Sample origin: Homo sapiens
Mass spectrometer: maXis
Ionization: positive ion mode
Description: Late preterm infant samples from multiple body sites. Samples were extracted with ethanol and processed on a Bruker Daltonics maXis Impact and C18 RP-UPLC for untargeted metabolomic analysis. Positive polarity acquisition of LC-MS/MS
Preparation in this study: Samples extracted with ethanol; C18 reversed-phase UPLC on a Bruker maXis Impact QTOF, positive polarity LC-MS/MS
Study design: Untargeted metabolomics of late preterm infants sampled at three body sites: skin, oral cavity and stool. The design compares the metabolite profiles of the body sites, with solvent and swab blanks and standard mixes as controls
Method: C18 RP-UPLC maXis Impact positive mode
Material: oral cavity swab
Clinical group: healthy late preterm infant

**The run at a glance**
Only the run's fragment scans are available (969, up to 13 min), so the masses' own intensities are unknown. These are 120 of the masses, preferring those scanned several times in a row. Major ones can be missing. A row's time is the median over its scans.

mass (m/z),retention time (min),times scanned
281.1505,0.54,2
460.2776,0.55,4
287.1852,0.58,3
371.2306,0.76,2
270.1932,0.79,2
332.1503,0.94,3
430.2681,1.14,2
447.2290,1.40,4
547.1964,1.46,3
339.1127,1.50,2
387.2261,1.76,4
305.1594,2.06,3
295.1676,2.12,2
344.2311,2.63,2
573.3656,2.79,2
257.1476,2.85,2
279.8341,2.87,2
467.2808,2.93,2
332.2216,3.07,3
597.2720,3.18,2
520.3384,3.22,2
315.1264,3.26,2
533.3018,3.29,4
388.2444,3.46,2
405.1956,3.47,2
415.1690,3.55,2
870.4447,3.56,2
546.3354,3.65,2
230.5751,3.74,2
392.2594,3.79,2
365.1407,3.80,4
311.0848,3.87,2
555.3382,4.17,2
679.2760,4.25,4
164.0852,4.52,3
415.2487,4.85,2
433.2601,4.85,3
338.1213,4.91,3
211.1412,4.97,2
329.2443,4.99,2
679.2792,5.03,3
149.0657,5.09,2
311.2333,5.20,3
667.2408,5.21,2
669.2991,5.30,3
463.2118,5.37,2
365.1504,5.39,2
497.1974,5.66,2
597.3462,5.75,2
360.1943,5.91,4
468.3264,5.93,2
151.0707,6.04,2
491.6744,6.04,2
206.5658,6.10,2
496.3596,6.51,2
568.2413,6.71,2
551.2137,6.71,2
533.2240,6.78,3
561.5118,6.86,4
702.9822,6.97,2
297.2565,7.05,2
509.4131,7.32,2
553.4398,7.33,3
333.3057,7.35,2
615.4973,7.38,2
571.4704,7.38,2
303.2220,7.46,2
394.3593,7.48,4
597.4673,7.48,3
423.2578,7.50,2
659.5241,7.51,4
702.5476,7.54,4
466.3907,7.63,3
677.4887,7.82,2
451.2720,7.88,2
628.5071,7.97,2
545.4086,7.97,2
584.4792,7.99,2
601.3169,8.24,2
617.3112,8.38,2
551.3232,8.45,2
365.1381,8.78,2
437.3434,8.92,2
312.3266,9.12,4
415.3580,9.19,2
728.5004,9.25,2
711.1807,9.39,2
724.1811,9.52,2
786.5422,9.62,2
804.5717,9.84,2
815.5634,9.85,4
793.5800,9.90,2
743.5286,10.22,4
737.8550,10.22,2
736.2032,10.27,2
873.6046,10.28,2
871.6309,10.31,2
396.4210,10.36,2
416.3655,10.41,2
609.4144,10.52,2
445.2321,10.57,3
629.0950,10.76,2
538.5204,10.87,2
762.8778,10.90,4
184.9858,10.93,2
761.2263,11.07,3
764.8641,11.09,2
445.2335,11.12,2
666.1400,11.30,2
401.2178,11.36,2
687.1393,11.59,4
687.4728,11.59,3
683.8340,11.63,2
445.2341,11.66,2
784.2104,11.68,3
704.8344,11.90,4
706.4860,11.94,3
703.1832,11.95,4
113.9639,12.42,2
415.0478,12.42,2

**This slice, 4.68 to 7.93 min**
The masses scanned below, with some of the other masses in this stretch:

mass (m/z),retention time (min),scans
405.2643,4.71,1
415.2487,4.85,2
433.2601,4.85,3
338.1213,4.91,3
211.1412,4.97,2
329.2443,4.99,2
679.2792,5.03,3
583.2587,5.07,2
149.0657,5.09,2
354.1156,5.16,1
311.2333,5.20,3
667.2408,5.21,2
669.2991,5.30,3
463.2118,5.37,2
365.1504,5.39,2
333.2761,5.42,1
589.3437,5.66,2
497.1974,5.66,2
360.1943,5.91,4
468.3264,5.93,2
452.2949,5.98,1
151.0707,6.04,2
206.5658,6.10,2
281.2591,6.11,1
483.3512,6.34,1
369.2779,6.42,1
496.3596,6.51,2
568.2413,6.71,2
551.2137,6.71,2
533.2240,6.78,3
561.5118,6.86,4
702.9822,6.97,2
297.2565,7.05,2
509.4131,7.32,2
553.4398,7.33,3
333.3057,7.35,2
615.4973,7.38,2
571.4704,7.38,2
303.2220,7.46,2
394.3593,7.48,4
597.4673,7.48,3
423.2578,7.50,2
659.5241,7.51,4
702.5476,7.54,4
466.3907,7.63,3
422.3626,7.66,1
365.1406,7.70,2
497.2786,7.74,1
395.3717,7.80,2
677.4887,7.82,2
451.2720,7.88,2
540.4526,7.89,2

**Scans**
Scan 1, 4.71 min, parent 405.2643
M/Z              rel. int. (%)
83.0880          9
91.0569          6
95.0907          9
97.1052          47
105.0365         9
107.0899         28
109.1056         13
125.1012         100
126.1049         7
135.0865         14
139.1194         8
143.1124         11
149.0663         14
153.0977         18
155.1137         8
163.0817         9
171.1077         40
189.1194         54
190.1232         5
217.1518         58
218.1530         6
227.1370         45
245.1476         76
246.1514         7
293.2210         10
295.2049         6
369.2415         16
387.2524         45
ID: The ion is C24H37O5+. This scan alone may not settle the call. Some main peaks are unassigned, so the spectrum may be mixed.

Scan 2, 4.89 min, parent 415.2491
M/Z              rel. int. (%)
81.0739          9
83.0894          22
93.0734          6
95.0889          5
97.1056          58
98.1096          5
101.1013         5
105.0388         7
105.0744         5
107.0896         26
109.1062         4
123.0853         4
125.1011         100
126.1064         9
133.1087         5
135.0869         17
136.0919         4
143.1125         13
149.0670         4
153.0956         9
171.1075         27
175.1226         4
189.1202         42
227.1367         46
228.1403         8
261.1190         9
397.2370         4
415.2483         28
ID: Tentative composition C23H36NaO5+. Another ion of the same compound would help confirm this. Some main peaks are unassigned, so the spectrum may be mixed.

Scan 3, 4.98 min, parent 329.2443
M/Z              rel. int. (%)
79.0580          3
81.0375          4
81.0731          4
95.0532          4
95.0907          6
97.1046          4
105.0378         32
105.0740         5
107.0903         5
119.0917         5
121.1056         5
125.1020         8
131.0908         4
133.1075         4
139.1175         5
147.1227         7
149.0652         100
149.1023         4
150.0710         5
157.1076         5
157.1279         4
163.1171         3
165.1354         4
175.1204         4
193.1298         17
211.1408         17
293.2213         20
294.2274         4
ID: Tentative composition C17H33N2O4+. The call may need more than this one scan. Some main peaks are unassigned, so the spectrum may be mixed.

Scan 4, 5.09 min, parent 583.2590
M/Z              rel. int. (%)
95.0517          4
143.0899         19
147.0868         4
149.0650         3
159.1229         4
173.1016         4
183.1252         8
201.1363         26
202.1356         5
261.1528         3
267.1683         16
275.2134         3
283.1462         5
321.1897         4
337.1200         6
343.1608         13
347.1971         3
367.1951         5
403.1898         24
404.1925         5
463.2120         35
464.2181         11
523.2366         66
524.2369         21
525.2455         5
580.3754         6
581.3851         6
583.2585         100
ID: Tentative composition C33H35N4O6+. This scan alone may not settle the call.
Peak formulas, by exact mass: 583.2585: precursor; 525.2455: C32H33N2O5+ (CH2N2O lost); 523.2366: C31H31N4O4+ (C2H4O2 lost); 343.1608: C14H23N4O6+; 337.1200: C19H17N2O4+; 283.1462: C17H19N2O2+; 275.2134: C17H27N2O+; 267.1683: C9H23N4O5+; 202.1356: C12H16N3+; 201.1363: C8H17N4O2+; 183.1252: C8H15N4O+; 147.0868: C4H11N4O2+
Ranked candidates for C33H34N4O6 [M+H]+: C=CC1=C(C)C(=O)NC1=Cc1[nH]c(Cc2[nH]c3c(c2CCC(=O)O)C(C)C2=C(C=C)C(=O)NC2=C3)c(CCC(=O)O)c1C (0.05); C=Cc1c(C=C2NC(=O)C(CCC(=O)O)=C2C)[nH]c(C=c2[nH]c(=CC3=NC(=O)C(CCC(=O)O)=C3C)c(C)c2C=C)c1C (0.05); C=CC1=C(C)C(=Cc2[nH]c(C=C3NC(=O)C(CCC(=O)O)=C3C)c(C)c2C=C)N=C1C=C1NC(=O)C(CCC(=O)O)=C1C (0.03); none of these (0.87)

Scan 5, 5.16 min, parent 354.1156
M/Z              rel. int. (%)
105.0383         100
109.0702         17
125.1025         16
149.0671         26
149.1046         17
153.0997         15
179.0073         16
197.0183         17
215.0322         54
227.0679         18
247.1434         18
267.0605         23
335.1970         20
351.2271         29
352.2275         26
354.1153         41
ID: Reads as metal adduct ion. This scan alone may not settle the call.

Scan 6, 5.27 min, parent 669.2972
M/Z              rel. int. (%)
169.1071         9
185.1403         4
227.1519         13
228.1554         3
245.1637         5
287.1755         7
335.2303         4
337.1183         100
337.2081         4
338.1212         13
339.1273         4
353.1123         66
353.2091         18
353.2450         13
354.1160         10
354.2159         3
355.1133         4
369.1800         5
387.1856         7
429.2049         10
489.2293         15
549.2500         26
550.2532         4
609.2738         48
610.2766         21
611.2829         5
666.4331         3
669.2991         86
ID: Neutral losses: C2H4O2 to 609.2738, C6H12O6 to 489.2293.

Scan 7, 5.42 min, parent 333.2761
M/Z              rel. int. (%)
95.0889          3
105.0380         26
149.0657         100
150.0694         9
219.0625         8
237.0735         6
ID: Tentative composition C20H38NaO2+. Another ion of the same compound would help confirm this. Some main peaks are unassigned, so the spectrum may be mixed.

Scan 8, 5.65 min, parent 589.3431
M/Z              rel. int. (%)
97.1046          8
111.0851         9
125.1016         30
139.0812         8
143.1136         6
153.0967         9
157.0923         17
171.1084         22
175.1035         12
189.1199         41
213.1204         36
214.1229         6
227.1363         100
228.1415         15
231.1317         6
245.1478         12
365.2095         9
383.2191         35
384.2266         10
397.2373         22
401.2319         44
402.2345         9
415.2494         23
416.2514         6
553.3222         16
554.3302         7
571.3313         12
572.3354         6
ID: Neutral losses: H2O to 571.3313, 2 H2O to 553.3222.

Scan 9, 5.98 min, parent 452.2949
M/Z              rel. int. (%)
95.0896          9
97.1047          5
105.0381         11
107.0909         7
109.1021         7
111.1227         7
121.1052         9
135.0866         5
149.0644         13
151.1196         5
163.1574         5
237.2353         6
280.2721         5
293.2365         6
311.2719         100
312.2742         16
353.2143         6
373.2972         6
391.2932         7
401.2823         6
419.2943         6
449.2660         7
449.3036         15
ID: Small ions: 163.1574 C6H19N4O+, 109.1021 C8H13+.

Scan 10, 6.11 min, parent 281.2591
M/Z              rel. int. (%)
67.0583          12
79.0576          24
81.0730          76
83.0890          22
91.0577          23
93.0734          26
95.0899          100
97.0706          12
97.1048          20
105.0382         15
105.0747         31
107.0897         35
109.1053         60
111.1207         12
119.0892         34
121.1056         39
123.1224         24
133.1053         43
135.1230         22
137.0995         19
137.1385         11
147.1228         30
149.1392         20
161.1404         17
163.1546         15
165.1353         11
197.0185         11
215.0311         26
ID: Unassigned.

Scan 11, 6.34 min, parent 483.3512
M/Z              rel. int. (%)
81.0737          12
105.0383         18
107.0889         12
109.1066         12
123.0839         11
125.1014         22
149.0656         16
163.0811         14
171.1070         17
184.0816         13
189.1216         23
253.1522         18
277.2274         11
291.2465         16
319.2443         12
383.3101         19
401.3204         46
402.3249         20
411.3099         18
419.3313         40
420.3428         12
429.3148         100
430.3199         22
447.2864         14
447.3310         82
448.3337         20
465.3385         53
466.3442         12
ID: Neutral losses: H2O to 465.3385, 2 H2O to 447.3310.

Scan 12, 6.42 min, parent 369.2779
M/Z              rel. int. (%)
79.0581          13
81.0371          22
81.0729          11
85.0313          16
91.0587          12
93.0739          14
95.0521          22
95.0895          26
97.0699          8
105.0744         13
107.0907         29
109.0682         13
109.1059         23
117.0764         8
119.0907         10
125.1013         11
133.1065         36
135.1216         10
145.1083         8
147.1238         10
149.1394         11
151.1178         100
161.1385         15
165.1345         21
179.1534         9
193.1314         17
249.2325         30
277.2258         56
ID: Tentative composition C25H37O2+. The call may need more than this one scan. Some main peaks are unassigned, so the spectrum may be mixed.

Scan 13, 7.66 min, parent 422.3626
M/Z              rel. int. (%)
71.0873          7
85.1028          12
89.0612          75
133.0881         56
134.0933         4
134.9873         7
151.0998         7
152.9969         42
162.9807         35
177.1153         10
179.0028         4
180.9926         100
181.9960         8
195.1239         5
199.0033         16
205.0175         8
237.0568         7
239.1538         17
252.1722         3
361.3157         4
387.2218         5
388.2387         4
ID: Small ions: 89.0612 C4H9O2+, 85.1028 C6H13+, 71.0873 C5H11+.

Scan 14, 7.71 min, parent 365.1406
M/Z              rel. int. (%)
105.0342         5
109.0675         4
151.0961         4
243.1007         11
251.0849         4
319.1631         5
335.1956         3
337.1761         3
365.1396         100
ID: Likely formula C20H22O5 ([M+Na]+, ion C20H22NaO5+). Class: Benzene and substituted derivatives. This scan alone may not settle the call.
Peak formulas, by exact mass: 365.1396: precursor; 151.0961: C6H15O4+; 105.0342: C7H5O+
Ranked candidates for C20H22O5 [M+Na]+: Di(propylene glycol) dibenzoate, CC(COCC(C)OC(=O)c1ccccc1)OC(=O)c1ccccc1 (0.20); 2-(2-benzoyloxypropoxy)propyl benzoate, CC(COC(=O)c1ccccc1)OCC(C)OC(=O)c1ccccc1 (0.15); 3-(3-benzoyloxypropoxy)propyl benzoate, O=C(OCCCOCCCOC(=O)c1ccccc1)c1ccccc1 (0.10); 2-(1-benzoyloxypropan-2-yloxy)propyl benzoate, CC(COC(=O)c1ccccc1)OC(C)COC(=O)c1ccccc1 (0.05); none of these (0.50)

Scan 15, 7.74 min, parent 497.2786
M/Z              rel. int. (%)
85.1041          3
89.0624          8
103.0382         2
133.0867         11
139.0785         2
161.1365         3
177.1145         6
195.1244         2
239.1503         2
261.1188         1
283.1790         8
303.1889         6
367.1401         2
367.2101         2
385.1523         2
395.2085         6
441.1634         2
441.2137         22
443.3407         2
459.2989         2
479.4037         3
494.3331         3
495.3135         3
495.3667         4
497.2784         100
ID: Tentative composition C24H42NaO9+. This scan alone may not settle the call.
Peak formulas, by exact mass: 497.2784: precursor; 441.2137: C20H34NaO9+ (C4H8 lost); 385.1523: C16H26NaO9+; 367.1401: C16H24NaO8+; 283.1790: C12H27O7+; 239.1503: C10H23O6+; 195.1244: C8H19O5+; 177.1145: C8H17O4+; 133.0867: C6H13O3+; 103.0382: C4H7O3+

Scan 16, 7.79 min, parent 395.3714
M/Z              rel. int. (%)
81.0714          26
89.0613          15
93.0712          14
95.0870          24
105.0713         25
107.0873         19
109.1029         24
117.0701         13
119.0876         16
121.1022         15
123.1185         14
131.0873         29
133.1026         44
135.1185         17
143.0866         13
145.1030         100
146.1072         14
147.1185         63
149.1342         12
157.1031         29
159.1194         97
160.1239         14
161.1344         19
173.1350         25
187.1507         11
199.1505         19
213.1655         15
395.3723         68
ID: Likely formula C29H50O2 ([M+H-2H2O]+, ion C29H47+). Class: Steroids and steroid derivatives.
Peak formulas, by exact mass: 395.3723: precursor; 213.1655: C16H21+; 199.1505: C15H19+; 187.1507: C14H19+; 173.1350: C13H17+; 161.1344: C12H17+; 157.1031: C12H13+; 149.1342: C11H17+; 147.1185: C11H15+; 145.1030: C11H13+; 143.0866: C11H11+; 135.1185: C10H15+; 133.1026: C10H13+; 131.0873: C10H11+; 123.1185: C9H15+; 121.1022: C9H13+; 119.0876: C9H11+; 117.0701: C9H9+; 109.1029: C8H13+; 107.0873: C8H11+; 105.0713: C8H9+; 95.0870: C7H11+; 93.0712: C7H9+; 81.0714: C6H9+

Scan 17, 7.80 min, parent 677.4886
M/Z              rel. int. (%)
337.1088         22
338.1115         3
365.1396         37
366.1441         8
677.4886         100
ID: Tentative composition C34H70NaO11+. Another ion of the same compound would help confirm this.

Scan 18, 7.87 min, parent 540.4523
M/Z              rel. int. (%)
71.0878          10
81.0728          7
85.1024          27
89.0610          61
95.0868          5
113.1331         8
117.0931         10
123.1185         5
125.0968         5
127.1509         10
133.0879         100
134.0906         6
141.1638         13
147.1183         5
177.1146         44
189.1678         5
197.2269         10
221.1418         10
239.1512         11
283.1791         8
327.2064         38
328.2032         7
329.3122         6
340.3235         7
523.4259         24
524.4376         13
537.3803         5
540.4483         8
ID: Tentatively CCCCCCCCCCCCCCOCCOCCOCCOCCOCCOCCOCCO or a related isomer (C28H58O8, [M+NH4]+). This scan alone may not settle the call.
Peak formulas, by exact mass: 540.4483: precursor; 523.4259: C28H59O8+ (NH3 lost); 327.2064: C14H31O8+; 239.1512: C10H23O6+; 197.2269: C14H29+; 147.1183: C11H15+; 141.1638: C10H21+; 125.0968: C8H13O+; 123.1185: C9H15+; 117.0931: C6H13O2+; 113.1331: C8H17+; 95.0868: C7H11+; 85.1024: C6H13+

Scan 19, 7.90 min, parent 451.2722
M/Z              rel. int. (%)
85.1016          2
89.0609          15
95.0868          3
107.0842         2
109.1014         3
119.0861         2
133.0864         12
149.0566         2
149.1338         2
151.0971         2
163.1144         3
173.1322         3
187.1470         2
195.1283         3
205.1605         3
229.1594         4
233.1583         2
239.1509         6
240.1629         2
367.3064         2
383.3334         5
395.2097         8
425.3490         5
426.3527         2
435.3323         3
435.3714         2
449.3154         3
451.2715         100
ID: Tentative composition C23H40NaO7+. Another ion of the same compound would help confirm this.
Peak formulas, by exact mass: 451.2715: precursor; 395.2097: C19H32NaO7+ (C4H8 lost); 239.1509: C10H23O6+; 205.1605: C14H21O+; 151.0971: C6H15O4+; 149.1338: C11H17+; 149.0566: C7H10NaO2+; 133.0864: C6H13O3+; 119.0861: C9H11+; 109.1014: C8H13+; 95.0868: C7H11+; 89.0609: C4H9O2+; 85.1016: C6H13+

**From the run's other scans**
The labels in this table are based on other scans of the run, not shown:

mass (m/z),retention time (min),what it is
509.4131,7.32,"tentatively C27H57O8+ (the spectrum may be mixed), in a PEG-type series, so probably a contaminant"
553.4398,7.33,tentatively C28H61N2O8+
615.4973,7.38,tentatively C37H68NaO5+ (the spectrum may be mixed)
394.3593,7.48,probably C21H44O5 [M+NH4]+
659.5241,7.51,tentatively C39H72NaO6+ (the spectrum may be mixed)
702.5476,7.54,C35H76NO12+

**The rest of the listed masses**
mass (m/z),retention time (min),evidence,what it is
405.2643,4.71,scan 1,probably C24H37O5+ (the spectrum may be mixed)
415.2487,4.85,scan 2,tentatively C23H36NaO5+ (the spectrum may be mixed)
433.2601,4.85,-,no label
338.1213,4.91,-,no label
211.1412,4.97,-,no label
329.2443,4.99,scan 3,tentatively C17H33N2O4+ (the spectrum may be mixed)
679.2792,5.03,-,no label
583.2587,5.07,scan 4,tentatively C33H35N4O6+
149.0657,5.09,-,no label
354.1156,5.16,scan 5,probably a metal adduct ion
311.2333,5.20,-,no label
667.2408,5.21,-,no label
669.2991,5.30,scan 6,no label
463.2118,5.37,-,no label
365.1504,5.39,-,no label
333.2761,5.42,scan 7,tentatively C20H38NaO2+ (the spectrum may be mixed)
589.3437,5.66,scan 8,no label
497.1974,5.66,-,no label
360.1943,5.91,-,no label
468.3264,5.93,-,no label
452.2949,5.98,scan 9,no label
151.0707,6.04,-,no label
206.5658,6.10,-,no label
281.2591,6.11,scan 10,no label
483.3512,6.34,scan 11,no label
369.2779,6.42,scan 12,tentatively C25H37O2+ (the spectrum may be mixed)
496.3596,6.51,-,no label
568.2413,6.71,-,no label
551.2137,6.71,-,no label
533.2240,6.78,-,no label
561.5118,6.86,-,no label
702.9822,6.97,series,"probably a PEG-type polymer or detergent, in a series 44.026 Da apart in neutral mass"
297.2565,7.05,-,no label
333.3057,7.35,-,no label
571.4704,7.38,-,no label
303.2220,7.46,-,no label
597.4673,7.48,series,"probably a PEG-type polymer or detergent, in a series 44.026 Da apart in neutral mass"
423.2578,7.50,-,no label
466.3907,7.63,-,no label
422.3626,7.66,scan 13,no label
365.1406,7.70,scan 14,probably C20H22O5 [M+Na]+
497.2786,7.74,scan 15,tentatively C24H42NaO9+
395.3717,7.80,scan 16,probably C29H50O2 [M+H-2H2O]+
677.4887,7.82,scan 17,tentatively C34H70NaO11+
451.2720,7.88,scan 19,tentatively C23H40NaO7+
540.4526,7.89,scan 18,"tentatively CCCCCCCCCCCCCCOCCOCCOCCOCCOCCOCCOCCO or an isomer, C28H58O8 [M+NH4]+, usually a lab contaminant"